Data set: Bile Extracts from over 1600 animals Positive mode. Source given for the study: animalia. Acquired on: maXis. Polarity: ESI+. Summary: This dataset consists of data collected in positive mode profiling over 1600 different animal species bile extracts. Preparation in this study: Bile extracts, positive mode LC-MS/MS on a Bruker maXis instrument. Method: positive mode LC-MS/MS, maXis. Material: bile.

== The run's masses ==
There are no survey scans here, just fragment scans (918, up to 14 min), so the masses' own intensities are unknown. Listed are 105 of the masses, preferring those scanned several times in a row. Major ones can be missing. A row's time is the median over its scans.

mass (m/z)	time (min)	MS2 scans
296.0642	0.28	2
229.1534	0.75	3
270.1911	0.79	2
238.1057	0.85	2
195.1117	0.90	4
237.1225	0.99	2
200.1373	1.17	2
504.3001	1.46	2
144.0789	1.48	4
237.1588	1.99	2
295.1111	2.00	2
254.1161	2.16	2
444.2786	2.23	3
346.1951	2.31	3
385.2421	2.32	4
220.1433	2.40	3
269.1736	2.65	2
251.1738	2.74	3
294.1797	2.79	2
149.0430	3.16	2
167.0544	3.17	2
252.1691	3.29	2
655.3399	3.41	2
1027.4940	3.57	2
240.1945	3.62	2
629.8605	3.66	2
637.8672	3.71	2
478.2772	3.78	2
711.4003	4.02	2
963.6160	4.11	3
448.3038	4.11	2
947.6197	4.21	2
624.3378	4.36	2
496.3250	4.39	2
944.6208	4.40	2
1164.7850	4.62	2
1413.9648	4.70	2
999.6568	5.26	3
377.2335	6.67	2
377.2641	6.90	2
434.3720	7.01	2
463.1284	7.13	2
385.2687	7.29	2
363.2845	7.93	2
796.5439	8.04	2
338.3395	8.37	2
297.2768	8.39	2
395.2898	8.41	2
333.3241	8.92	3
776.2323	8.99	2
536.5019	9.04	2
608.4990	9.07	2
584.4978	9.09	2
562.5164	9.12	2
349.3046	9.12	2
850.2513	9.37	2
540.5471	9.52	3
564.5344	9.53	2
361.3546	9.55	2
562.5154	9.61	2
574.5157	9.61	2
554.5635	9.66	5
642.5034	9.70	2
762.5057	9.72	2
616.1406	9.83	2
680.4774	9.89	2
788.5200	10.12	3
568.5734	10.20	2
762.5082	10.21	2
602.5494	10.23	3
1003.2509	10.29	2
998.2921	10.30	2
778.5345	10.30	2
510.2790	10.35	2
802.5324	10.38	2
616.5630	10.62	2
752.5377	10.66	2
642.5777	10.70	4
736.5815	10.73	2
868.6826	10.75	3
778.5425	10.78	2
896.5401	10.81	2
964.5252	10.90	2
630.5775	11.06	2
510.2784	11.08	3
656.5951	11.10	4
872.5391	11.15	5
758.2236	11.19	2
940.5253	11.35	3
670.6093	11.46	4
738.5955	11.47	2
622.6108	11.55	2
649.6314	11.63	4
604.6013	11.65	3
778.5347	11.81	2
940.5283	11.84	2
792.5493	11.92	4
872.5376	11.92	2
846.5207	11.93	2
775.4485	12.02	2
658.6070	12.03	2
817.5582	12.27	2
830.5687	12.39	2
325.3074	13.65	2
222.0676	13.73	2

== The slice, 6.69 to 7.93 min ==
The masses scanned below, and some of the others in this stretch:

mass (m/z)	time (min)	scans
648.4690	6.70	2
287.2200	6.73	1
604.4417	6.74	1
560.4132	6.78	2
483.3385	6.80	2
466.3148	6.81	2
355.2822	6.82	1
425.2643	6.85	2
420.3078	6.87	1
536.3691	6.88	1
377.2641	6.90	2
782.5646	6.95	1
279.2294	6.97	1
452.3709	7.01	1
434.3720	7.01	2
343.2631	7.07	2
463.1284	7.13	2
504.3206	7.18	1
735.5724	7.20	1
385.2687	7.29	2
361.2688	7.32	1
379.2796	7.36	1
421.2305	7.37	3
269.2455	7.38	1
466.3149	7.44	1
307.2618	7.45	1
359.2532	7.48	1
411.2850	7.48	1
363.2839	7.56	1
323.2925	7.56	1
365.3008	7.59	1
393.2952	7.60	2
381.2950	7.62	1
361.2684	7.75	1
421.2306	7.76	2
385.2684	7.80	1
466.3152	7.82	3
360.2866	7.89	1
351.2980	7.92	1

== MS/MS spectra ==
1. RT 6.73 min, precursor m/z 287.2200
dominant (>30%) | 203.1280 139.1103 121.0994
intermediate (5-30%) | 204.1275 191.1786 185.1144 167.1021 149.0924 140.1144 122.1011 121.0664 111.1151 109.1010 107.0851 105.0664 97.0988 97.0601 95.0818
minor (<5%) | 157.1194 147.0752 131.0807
[M+H]+ of C16H30O4; best candidate, uncertain: Diisopropyl sebacate, CC(C)OC(=O)CCCCCCCCC(=O)OC(C)C. Estimated probability 0.54. Likely class: Fatty Acyls. A better scan would help confirm this.
Ranked candidates for C16H30O4 [M+H]+: Diisopropyl sebacate, CC(C)OC(=O)CCCCCCCCC(=O)OC(C)C: 0.54; none of these: 0.46
Peak assignments: 107.0851 C8H11+; 109.1010 C8H13+; 111.1151 C8H15+; 121.0994 C9H13+; 139.1103 C9H15O+; 185.1144 C10H17O3+; 191.1786 C14H23+

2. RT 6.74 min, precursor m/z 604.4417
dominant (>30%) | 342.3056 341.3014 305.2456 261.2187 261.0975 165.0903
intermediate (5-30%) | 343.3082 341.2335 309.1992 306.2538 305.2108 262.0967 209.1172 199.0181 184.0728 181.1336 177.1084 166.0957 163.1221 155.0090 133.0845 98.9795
Best ion formula, uncertain: C32H62NO9+. A better scan would help confirm this. Estimated probability 0.79.
Peak assignments: 165.0903 C10H13O2+; 209.1172 C15H15N+•; 261.0975 C14H15NO4+•; 261.2187 C18H29O+; 305.2456 C20H33O2+; 306.2538 C20H34O2+•; 341.3014 C21H41O3+

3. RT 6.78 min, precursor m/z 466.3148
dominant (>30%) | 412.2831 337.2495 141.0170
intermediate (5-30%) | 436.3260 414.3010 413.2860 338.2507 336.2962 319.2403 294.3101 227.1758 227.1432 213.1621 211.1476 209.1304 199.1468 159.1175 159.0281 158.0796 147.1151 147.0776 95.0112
[M+H]+ of C26H43NO6: glycocholic acid, CC(CCC(=O)NCC(=O)O)C1CCC2C3C(O)CC4CC(O)CCC4(C)C3CC(O)C12C, or an isomer much like it. Estimated probability 0.98. Likely class: Steroids and steroid derivatives.
Ranked candidates for C26H43NO6 [M+H]+: glycocholic acid, CC(CCC(=O)NCC(=O)O)C1CCC2C3C(O)CC4CC(O)CCC4(C)C3CC(O)C12C: 0.48; CC(CCC(=O)NCC(=O)O)C1CCC2C3(O)CCC4CC(O)CCC4(C)C3CC(O)C12C: 0.08; none of these: 0.44
Peak assignments: 95.0112 C5H3O2+; 141.0170 C6H5O4+; 147.1151 C11H15+; 158.0796 C7H12NO3+; 159.0281 C6H7O5+; 199.1468 C15H19+; 209.1304 C16H17+; 213.1621 C16H21+; 319.2403 C24H31+; 337.2495 C24H33O+; 412.2831 C26H38NO3+

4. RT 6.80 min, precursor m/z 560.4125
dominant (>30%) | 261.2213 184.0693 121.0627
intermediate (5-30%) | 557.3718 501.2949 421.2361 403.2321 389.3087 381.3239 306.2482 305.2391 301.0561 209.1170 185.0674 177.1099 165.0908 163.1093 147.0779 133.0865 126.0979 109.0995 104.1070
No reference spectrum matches. No formula scored well. By mass alone: 109.0995 C8H13+, 104.1070 C5H14NO+.

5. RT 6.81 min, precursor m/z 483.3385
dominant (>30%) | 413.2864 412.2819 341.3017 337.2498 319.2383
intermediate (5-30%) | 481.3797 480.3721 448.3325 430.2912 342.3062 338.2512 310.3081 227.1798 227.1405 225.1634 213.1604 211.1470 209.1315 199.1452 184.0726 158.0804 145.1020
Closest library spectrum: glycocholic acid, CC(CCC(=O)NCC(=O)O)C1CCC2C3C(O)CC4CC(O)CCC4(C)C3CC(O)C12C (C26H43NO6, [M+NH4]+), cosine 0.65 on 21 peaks; too weak to name it. No formula scored well. By mass alone: 158.0804 C7H12NO3+.

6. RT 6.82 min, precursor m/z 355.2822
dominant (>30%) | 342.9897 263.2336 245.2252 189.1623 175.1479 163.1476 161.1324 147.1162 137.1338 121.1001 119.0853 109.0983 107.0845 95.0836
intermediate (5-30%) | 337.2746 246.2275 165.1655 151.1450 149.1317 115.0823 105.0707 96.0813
The ion is C21H39O4+. A better scan would help confirm this.

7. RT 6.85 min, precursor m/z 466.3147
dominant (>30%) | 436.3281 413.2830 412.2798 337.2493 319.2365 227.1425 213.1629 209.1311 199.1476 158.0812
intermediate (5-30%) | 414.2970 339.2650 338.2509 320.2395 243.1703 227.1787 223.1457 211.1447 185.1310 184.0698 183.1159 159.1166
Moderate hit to glycocholic acid, CC(CCC(=O)NCC(=O)O)C1CCC2C3C(O)CC4CC(O)CCC4(C)C3CC(O)C12C; C26H43NO6 as [M+H]+. The formula is firmer than the structure. The spectrum does not separate it from glycohyocholic acid (CC(CCC(=O)NCC(=O)O)C1CCC2C3C(O)C(O)C4CC(O)CCC4(C)C3CCC12C).
Peak assignments: 183.1159 C14H15+; 185.1310 C14H17+; 199.1476 C15H19+; 209.1311 C16H17+; 213.1629 C16H21+; 223.1457 C17H19+; 227.1787 C17H23+; 337.2493 C24H33O+; 412.2798 C26H38NO3+

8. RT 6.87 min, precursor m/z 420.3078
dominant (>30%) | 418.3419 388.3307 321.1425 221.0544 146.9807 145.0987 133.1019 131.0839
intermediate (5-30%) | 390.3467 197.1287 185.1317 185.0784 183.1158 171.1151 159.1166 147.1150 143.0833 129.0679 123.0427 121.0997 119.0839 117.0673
Best ion formula, uncertain: C25H42NO4+. Much of the strong signal is not assigned to this ion.

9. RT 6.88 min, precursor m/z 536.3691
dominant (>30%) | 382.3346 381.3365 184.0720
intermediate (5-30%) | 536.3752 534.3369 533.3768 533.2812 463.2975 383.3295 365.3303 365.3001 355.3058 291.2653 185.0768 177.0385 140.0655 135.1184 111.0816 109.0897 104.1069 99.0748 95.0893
Lipid: LPC 19:1 (C27H54NO7P, [M+H]+).
Peak assignments: 104.1069 C5H14NO+; 184.0720 C5H15NO4P+; 291.2653 C20H35O+; 365.3001 C23H41O3+

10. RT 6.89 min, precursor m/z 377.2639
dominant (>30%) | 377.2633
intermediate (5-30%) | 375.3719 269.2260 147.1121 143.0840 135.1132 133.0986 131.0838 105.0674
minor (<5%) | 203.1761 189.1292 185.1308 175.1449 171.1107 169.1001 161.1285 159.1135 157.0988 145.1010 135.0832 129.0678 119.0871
Probably MG 18:2, C21H38O4, as [M+Na]+. Another ion of the same compound would help confirm this. Estimated probability 0.90.
Peak assignments: 129.0678 C10H9+; 131.0838 C10H11+; 143.0840 C11H11+; 157.0988 C12H13+; 169.1001 C13H13+; 185.1308 C14H17+; 377.2633 C21H38NaO4+ (precursor)

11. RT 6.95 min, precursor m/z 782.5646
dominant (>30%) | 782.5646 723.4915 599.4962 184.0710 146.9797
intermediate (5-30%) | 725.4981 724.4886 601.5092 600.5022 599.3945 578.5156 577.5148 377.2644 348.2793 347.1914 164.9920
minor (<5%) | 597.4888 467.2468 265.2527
[M+Na]+ of PC 34:1, C42H82NO8P. Estimated probability 0.92.
Peak assignments: 146.9797 C2H5NaO4P+; 467.2468 C23H41NaO6P+; 723.4915 C39H73NaO8P+; 782.5646 C42H82NNaO8P+ (precursor)

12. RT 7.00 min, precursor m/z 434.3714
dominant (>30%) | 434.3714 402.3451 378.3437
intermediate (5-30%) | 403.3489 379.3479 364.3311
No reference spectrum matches. Ranked ion formulas (unconfirmed): C26H48N3O2+, score 0.14. Losses from the precursor: CH4O to 402.3451.

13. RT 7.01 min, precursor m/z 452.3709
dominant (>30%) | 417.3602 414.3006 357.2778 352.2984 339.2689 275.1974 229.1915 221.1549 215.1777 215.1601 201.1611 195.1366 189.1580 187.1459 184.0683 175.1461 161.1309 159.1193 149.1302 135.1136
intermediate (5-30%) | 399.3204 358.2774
Best ion formula, uncertain: C27H50NO4+.

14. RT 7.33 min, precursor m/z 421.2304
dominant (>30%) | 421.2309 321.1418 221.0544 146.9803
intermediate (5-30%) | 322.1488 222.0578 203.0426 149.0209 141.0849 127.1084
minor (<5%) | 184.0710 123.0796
Likely formula C18H39O7P ([M+Na]+, ion C18H39NaO7P+). Estimated probability 0.96.
Ranked candidates for C18H39O7P [M+Na]+: Tri(butoxyethyl)phosphate, CCCCOCCOP(=O)(OCCOCCCC)OCCOCCCC: 0.17; none of these: 0.83
Peak assignments: 123.0796 C8H11O+; 146.9803 C2H5NaO4P+; 203.0426 C6H13NaO4P+; 321.1418 C12H27NaO6P+; 421.2309 C18H39NaO7P+ (precursor)

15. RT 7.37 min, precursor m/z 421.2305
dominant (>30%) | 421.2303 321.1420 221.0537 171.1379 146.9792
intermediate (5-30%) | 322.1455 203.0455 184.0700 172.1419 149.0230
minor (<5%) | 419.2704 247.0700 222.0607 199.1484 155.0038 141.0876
Likely formula C18H39O7P ([M+Na]+, ion C18H39NaO7P+). Estimated probability 0.99.
Ranked candidates for C18H39O7P [M+Na]+: Tri(butoxyethyl)phosphate, CCCCOCCOP(=O)(OCCOCCCC)OCCOCCCC: 0.48; tris[1-(2-methylpropoxy)ethyl] phosphate, CC(C)COC(C)OP(=O)(OC(C)OCC(C)C)OC(C)OCC(C)C: 0.07; tris[2-(2-methylpropoxy)ethyl] phosphate, CC(C)COCCOP(=O)(OCCOCC(C)C)OCCOCC(C)C: 0.07; none of these: 0.38
Peak assignments: 141.0876 C6H14NaO2+; 221.0537 C6H15NaO5P+; 247.0700 C8H17NaO5P+; 321.1420 C12H27NaO6P+; 421.2303 C18H39NaO7P+ (precursor)

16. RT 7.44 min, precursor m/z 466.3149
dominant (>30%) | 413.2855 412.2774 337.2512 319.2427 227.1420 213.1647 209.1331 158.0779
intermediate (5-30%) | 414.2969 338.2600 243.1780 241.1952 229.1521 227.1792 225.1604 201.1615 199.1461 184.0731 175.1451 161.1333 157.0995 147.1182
[M+H]+ of C26H43NO6: glycocholic acid, CC(CCC(=O)NCC(=O)O)C1CCC2C3C(O)CC4CC(O)CCC4(C)C3CC(O)C12C, or an isomer much like it.

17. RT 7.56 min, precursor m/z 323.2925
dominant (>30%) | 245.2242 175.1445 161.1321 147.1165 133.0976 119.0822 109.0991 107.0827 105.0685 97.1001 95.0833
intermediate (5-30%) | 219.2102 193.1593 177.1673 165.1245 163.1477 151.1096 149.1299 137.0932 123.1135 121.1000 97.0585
Best ion formula, uncertain: C21H39O2+. This spectrum alone may not be enough to confirm it. Much of the strong signal is not assigned to this ion.

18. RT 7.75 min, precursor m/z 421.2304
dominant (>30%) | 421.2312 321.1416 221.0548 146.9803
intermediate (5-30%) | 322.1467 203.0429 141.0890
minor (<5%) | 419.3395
Likely formula C18H39O7P ([M+Na]+, ion C18H39NaO7P+). Estimated probability 0.99.
Ranked candidates for C18H39O7P [M+Na]+: Tri(butoxyethyl)phosphate, CCCCOCCOP(=O)(OCCOCCCC)OCCOCCCC: 0.17; none of these: 0.83
Peak assignments: 141.0890 C8H13O2+; 146.9803 C2H5NaO4P+; 203.0429 C6H13NaO4P+; 321.1416 C12H27NaO6P+; 421.2312 C18H39NaO7P+ (precursor)

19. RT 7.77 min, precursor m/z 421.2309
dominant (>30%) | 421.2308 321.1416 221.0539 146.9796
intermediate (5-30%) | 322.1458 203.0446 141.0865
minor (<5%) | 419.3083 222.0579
Likely formula C18H39O7P ([M+Na]+, ion C18H39NaO7P+). Estimated probability 0.99.
Ranked candidates for C18H39O7P [M+Na]+: Tri(butoxyethyl)phosphate, CCCCOCCOP(=O)(OCCOCCCC)OCCOCCCC: 0.17; none of these: 0.83
Peak assignments: 141.0865 C6H14NaO2+; 146.9796 C2H5NaO4P+; 321.1416 C12H27NaO6P+; 421.2308 C18H39NaO7P+ (precursor)

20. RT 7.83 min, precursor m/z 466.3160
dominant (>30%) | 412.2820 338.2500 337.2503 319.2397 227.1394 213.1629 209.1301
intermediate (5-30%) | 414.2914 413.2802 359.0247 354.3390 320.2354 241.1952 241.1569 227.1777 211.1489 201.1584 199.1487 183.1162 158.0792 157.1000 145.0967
C26H43NO6, [M+H]+: glycocholic acid or an isomer (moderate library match). CC(CCC(=O)NCC(=O)O)C1CCC2C3C(O)CC4CC(O)CCC4(C)C3CC(O)C12C.
Peak assignments: 157.1000 C12H13+; 158.0792 C7H12NO3+; 183.1162 C14H15+; 209.1301 C16H17+; 213.1629 C16H21+; 241.1569 C17H21O+; 319.2397 C24H31+; 337.2503 C24H33O+; 412.2820 C26H38NO3+

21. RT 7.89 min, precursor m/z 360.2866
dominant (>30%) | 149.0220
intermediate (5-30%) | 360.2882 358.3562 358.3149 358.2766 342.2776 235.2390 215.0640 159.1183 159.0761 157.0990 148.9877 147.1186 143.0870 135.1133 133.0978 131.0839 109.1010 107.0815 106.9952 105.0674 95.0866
Best ion formula, uncertain: C23H38NO2+. Much of the strong signal is not assigned to this ion.

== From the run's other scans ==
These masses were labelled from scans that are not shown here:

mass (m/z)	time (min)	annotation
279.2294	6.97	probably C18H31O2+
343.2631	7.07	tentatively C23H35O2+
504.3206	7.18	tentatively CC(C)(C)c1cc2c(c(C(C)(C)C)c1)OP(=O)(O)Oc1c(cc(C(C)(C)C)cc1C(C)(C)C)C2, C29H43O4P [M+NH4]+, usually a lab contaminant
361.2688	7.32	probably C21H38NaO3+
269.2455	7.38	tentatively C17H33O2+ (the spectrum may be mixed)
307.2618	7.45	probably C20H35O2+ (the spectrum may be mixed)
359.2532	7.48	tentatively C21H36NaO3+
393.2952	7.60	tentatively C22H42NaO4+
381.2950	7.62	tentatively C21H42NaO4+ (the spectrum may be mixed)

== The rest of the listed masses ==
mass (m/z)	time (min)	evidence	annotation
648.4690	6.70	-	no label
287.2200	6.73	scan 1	tentatively Diisopropyl sebacate, C16H30O4 [M+H]+, usually a lab contaminant
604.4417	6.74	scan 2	tentatively C32H62NO9+
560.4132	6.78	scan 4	no label
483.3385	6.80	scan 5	no label
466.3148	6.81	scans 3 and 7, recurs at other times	glycocholic acid or an isomer, C26H43NO6 [M+H]+ (perhaps background, or a peak's tail)
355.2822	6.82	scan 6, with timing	probably [M+H]+ of the molecule that gives 377.2641 (likely MG 18:2)
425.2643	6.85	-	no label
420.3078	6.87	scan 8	tentatively C25H42NO4+ (the spectrum may be mixed)
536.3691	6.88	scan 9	LPC 19:1, C27H54NO7P [M+H]+
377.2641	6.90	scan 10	likely MG 18:2, C21H38O4 [M+Na]+
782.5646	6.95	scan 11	PC 34:1, C42H82NO8P [M+Na]+
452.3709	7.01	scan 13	tentatively C27H50NO4+
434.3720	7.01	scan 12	no label
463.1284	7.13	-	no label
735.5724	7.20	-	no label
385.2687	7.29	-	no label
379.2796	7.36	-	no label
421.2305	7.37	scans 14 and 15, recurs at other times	probably C18H39O7P [M+Na]+ (perhaps background, or a peak's tail)
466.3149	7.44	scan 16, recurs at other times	likely glycocholic acid or an isomer, C26H43NO6 [M+H]+ (perhaps background, or a peak's tail)
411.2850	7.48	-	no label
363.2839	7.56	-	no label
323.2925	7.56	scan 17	tentatively C21H39O2+ (the spectrum may be mixed)
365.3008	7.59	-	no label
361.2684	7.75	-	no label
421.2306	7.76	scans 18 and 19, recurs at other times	probably C18H39O7P [M+Na]+ (perhaps background, or a peak's tail)
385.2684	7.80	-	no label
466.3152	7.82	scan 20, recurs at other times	tentatively glycocholic acid or an isomer, C26H43NO6 [M+H]+ (perhaps background, or a peak's tail)
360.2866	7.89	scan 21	tentatively C23H38NO2+ (the spectrum may be mixed)
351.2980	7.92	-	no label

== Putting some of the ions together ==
- At 6.90 min, 2 masses probably come from one molecule, likely MG 18:2 (C21H38O4): 377.2641 [M+Na]+ and 355.2822 [M+H]+.